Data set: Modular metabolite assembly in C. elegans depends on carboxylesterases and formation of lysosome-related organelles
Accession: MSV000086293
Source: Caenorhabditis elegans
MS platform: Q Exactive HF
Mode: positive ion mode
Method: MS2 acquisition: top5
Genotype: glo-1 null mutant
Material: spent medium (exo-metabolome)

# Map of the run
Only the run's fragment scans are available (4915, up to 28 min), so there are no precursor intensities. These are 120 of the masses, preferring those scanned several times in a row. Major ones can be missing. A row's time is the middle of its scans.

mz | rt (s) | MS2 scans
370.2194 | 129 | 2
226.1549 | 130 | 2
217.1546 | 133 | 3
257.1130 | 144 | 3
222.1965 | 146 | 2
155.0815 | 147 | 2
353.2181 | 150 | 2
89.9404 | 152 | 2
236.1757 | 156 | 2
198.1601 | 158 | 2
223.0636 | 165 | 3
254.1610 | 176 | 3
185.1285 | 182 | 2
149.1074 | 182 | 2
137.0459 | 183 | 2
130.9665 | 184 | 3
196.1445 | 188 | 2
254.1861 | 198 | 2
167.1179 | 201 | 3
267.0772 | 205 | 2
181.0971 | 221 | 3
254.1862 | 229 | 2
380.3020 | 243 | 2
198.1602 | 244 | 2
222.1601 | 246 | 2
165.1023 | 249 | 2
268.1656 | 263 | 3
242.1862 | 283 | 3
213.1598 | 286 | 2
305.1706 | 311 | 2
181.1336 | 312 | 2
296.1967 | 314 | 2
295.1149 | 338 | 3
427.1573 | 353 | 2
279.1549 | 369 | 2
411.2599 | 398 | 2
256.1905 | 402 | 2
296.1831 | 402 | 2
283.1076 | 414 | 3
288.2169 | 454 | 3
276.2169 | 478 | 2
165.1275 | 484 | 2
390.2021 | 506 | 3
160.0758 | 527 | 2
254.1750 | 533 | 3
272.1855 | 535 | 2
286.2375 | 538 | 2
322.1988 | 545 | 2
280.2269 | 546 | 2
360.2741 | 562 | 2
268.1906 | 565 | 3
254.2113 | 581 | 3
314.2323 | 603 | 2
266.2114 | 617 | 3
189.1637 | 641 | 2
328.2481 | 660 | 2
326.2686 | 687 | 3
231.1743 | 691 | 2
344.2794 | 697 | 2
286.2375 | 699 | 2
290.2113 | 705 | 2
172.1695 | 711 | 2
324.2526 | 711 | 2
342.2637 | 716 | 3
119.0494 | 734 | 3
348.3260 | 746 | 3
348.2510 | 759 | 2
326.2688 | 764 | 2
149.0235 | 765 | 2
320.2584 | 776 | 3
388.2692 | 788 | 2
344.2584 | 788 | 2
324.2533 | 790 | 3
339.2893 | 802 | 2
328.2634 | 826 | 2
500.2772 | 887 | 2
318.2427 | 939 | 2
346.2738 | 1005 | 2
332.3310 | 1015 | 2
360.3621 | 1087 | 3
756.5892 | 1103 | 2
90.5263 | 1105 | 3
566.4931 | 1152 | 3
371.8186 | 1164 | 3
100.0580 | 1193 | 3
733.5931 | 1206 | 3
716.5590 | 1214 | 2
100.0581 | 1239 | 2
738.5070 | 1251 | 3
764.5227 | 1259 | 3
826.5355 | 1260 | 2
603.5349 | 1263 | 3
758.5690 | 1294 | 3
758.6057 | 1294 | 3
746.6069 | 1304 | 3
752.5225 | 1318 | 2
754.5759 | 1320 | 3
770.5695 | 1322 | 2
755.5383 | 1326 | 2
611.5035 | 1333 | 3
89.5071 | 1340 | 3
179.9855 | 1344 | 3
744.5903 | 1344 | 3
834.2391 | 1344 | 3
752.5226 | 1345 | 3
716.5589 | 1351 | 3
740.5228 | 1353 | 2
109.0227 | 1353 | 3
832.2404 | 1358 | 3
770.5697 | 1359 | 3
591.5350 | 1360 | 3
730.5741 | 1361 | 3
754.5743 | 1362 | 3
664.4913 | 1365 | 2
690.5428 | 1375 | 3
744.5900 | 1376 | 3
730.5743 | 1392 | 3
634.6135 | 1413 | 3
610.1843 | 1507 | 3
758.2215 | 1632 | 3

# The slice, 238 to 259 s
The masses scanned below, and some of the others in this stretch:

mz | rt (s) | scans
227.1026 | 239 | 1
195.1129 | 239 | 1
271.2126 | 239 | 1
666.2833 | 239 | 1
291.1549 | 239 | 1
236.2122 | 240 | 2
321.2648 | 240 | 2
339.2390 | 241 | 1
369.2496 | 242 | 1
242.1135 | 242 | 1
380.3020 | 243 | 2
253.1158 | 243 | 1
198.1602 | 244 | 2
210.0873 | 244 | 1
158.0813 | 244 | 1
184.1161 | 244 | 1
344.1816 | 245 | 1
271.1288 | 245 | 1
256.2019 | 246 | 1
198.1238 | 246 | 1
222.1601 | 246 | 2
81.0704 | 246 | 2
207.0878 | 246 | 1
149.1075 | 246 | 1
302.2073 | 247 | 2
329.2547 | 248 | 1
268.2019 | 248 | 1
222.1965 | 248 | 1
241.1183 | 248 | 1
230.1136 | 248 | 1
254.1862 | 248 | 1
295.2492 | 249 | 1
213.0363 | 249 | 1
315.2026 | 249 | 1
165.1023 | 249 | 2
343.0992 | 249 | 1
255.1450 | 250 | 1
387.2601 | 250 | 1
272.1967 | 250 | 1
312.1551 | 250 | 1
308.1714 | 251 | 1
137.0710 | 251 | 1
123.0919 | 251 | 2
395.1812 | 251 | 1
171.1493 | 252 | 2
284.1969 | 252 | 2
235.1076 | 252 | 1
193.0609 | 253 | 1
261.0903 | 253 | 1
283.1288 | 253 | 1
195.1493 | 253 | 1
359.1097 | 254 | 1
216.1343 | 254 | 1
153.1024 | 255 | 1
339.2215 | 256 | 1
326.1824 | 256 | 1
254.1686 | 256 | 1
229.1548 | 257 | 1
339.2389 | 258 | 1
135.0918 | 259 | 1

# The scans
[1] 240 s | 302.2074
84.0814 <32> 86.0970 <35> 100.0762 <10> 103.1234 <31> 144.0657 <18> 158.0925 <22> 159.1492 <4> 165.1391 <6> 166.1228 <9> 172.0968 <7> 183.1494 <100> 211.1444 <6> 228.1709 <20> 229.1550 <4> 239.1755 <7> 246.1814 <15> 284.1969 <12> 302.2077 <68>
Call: C14H28N3O4+; most likely C14H27N3O4 as [M+H]+. No structure assigned. (p = 0.95)

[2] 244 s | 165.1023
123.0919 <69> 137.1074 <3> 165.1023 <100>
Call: The ion is C9H13N2O+. (p = 0.98)

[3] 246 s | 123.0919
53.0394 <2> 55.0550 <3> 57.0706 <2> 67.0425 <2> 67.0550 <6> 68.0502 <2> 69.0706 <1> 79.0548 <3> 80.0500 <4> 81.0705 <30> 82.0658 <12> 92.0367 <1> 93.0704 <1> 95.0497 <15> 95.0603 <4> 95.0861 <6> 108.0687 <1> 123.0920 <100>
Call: The ion is C7H11N2+. (p = 0.97)

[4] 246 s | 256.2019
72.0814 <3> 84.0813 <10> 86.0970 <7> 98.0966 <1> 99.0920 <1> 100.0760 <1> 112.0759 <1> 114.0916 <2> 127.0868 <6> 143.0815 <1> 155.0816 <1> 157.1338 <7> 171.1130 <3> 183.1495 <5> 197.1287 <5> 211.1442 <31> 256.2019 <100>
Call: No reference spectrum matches. No formula scored well. Precursor loses C2H7N to 211.1442, C3H9N to 197.1287. Fragments with one fitting formula: 157.1338 C8H17N2O+, 127.0868 C6H11N2O+, 86.0970 C5H12N+, 84.0813 C5H10N+, 72.0814 C4H10N+. Often a marker: 86.0970 (leucine or isoleucine immonium), 84.0813 (lysine or pipecolate immonium); isomers are possible.

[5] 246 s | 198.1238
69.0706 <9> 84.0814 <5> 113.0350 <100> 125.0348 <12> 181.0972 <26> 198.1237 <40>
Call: C9H16N3O2+; most likely C9H15N3O2 as [M+H]+. No structure assigned. (p = 0.86)

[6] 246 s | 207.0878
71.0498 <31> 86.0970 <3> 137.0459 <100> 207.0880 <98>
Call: The ion is C9H11N4O2+. (p = 1.00)

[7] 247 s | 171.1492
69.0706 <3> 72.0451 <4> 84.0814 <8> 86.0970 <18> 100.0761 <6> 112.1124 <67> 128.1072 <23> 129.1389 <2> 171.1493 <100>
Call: Level 3: related to the [M+H]+ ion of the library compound, CCCNCCCCCNC(C)=O, with -CH4 (-16.0313 Da). (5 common, 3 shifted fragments) Ion C9H19N2O+, neutral C9H18N2O. The scaffold is a hypothesis.

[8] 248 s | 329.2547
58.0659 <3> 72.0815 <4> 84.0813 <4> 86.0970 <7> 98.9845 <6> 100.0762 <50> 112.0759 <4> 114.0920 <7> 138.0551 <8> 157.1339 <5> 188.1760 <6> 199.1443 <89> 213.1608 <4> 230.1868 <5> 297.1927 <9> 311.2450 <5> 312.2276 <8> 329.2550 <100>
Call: C16H33N4O3+; most likely C16H32N4O3 as [M+H]+. No structure assigned. (p = 0.85)

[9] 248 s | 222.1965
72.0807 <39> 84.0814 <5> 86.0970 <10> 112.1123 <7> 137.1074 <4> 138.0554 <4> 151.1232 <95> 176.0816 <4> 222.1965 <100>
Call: The ion is C13H24N3+. (p = 0.95)

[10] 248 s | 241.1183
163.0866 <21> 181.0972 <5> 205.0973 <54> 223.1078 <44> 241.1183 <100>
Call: C11H17N2O4+; most likely C11H16N2O4 as [M+H]+. No structure assigned. (p = 0.97).
Structure candidates for C11H16N2O4 [M+H]+, most likely first:
- 3-[3,6-bis(2-hydroxyethyl)pyrazin-2-yl]propanoic acid, O=C(O)CCc1nc(CCO)cnc1CCO 0.11
- something else 0.89

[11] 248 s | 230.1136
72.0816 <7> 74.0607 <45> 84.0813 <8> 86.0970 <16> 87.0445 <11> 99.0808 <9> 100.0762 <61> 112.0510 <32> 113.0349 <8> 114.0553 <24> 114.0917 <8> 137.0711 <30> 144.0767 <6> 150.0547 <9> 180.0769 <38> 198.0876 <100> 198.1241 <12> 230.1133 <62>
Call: Ion formula probably C9H16N3O4+. (p = 0.74)

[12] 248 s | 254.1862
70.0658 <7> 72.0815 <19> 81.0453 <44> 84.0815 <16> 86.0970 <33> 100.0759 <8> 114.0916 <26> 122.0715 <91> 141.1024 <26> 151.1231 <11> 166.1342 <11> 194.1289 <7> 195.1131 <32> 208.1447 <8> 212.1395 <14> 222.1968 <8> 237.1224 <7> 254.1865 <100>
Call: Ion formula probably C13H24N3O2+. This scan alone may not settle the call. (p = 0.89)

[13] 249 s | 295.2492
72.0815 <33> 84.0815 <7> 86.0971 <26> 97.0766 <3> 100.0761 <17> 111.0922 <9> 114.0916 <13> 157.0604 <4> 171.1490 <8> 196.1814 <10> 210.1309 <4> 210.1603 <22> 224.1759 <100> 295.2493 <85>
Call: Ion formula probably C16H31N4O+. (p = 0.57)

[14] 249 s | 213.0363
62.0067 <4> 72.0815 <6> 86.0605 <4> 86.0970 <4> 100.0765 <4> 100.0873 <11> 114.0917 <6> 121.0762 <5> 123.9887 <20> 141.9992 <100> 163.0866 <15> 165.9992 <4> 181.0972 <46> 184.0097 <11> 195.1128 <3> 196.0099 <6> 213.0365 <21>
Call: C5H13N2O3S2+; most likely C5H12N2O3S2 as [M+H]+. No structure assigned. (p = 0.92).
Structure candidates for C5H12N2O3S2 [M+H]+, most likely first:
- NCCC(=O)NCCS(=O)(O)=S (in silico) 0.20
- something else 0.80

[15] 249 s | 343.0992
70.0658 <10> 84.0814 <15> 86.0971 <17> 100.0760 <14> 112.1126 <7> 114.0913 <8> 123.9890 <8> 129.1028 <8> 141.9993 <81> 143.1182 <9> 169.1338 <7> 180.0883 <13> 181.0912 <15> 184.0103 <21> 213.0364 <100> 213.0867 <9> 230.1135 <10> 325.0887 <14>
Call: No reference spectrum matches. No formula scored well. Fragments with one fitting formula: 129.1028 C6H13N2O+, 100.0760 C5H10NO+, 86.0971 C5H12N+, 84.0814 C5H10N+, 70.0658 C4H8N+. Often a marker: 86.0971 (leucine or isoleucine immonium), 84.0814 (lysine or pipecolate immonium); isomers are possible.

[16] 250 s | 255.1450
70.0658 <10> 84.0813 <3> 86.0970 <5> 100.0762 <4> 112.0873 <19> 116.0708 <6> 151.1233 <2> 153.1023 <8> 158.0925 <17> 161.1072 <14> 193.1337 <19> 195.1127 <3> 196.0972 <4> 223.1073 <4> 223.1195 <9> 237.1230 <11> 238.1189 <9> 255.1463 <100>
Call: C11H19N4O3+; most likely C11H18N4O3 as [M+H]+. No structure assigned. (p = 0.93)

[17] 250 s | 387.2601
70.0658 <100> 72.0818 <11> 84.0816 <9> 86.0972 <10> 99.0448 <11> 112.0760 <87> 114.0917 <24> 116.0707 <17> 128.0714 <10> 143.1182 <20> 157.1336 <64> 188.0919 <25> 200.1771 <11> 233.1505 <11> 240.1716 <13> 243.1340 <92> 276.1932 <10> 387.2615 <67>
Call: Ion formula probably C18H35N4O5+. (p = 0.82)

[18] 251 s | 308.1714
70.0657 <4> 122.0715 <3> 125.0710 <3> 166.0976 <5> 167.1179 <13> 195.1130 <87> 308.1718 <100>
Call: C14H22N5O3+; most likely C14H21N5O3 as [M+H]+. No structure assigned. (p = 0.79)

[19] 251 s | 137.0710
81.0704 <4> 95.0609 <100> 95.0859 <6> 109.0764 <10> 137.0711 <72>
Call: The ion is C7H9N2O+. (p = 1.00)

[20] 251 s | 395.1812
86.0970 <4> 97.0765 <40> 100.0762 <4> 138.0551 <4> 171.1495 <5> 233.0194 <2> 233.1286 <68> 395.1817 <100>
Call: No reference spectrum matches. No formula scored well. Precursor loses C6H10O5 to 233.1286. Fragments with one fitting formula: 171.1495 C9H19N2O+, 138.0551 C7H8NO2+, 100.0762 C5H10NO+, 97.0765 C5H9N2+, 86.0970 C5H12N+.

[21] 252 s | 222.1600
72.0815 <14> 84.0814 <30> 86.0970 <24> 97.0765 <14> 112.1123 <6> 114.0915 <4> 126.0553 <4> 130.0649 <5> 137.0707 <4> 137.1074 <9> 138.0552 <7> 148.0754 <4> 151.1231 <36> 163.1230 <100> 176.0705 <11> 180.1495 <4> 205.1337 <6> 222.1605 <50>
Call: Ion formula probably C12H20N3O+. (p = 0.82)

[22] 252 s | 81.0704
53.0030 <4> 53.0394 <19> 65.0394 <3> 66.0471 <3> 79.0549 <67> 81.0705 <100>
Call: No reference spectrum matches. No formula scored well. Precursor loses C2H4 to 53.0394. Fragments with one fitting formula: 79.0549 C6H7+.

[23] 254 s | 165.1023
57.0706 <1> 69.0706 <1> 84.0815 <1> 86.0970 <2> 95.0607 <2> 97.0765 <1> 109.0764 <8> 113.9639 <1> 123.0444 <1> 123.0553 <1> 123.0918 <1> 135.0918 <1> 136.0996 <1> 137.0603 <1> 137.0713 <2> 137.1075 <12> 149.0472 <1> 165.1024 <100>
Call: The ion is C9H13N2O+. (p = 0.99)

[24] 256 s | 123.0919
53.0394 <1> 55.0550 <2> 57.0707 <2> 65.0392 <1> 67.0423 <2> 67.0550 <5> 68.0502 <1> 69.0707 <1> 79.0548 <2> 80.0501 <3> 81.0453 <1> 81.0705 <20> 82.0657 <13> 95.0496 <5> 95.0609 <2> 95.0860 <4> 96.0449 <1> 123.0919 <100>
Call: The ion is C7H11N2+. (p = 1.00)

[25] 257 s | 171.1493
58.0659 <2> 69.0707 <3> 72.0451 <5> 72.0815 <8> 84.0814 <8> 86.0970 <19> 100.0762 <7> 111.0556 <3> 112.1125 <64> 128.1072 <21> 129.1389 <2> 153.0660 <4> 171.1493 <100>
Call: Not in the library, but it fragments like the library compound (CCNCCCCCNC(C)=O) offset by -2.0157 = -H2. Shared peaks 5, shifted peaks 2. So [M+H]+ of C9H18N2O. Reads as two fewer hydrogens (one more ring or double bond). The scaffold is a hypothesis.

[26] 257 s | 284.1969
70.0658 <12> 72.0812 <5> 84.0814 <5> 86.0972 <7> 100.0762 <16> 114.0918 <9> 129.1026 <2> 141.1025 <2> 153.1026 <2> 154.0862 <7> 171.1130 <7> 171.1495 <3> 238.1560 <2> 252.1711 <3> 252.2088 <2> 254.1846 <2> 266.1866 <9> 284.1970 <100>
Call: This mass peaks at the same time as that of scan 1, and together they fit one molecule, C14H27N3O4, as [M+H]+ there and [M+H-H2O]+ here. The ion is then C14H26N3O3+.

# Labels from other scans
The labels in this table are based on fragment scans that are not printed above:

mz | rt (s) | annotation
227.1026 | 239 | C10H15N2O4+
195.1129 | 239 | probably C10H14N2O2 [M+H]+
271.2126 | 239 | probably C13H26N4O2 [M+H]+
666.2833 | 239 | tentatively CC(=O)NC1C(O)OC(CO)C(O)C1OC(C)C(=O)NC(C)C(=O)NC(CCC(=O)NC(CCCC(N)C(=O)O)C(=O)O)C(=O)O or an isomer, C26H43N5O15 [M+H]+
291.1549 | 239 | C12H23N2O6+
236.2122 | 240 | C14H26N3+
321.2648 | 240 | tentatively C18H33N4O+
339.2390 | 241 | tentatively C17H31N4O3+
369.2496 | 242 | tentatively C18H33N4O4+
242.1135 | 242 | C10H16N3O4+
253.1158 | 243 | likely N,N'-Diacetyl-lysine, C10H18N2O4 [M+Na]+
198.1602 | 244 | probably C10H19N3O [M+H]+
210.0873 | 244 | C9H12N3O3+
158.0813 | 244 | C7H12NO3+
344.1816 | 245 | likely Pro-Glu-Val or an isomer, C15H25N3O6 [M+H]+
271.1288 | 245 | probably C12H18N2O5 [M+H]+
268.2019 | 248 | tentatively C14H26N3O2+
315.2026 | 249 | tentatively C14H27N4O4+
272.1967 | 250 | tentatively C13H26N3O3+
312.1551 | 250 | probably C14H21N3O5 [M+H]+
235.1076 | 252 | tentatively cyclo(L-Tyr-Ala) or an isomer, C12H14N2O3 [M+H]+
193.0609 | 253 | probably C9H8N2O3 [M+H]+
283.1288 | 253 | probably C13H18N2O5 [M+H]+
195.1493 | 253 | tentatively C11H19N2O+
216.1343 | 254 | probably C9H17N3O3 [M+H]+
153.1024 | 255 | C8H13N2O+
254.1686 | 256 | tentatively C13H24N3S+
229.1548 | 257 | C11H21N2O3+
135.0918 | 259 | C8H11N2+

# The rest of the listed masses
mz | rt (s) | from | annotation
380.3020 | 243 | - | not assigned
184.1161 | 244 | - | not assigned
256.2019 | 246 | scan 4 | not assigned
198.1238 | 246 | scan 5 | probably C9H15N3O2 [M+H]+
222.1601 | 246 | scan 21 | tentatively C12H20N3O+
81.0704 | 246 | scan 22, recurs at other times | not assigned (perhaps background, or a peak's tail)
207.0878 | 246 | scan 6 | C9H11N4O2+
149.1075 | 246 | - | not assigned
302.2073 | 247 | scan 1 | probably C14H27N3O4 [M+H]+
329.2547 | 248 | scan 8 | probably C16H32N4O3 [M+H]+
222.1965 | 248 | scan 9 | C13H24N3+
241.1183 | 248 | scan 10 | probably C11H16N2O4 [M+H]+
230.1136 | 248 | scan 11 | tentatively C9H16N3O4+
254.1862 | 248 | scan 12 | tentatively C13H24N3O2+
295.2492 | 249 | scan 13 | tentatively C16H31N4O+
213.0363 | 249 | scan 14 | probably C5H12N2O3S2 [M+H]+
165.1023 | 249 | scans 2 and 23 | C9H13N2O+
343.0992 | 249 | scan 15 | not assigned
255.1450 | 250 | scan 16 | probably C11H18N4O3 [M+H]+
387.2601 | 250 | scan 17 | tentatively C18H35N4O5+
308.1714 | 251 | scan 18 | probably C14H21N5O3 [M+H]+
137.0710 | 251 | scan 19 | C7H9N2O+
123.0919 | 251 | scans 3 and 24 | C7H11N2+
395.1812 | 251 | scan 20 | not assigned
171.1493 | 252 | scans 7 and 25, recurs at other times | probably C9H18N2O [M+H]+ (perhaps background, or a peak's tail)
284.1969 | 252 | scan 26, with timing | probably [M+H-H2O]+ of the molecule that gives 302.2073 (C14H27N3O4)
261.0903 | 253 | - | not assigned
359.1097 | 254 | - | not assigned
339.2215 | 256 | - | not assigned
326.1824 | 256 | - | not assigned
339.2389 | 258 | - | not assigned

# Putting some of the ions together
- At 247 s, 2 masses probably come from one molecule, C14H27N3O4: 302.2073 [M+H]+ and 284.1969 [M+H-H2O]+.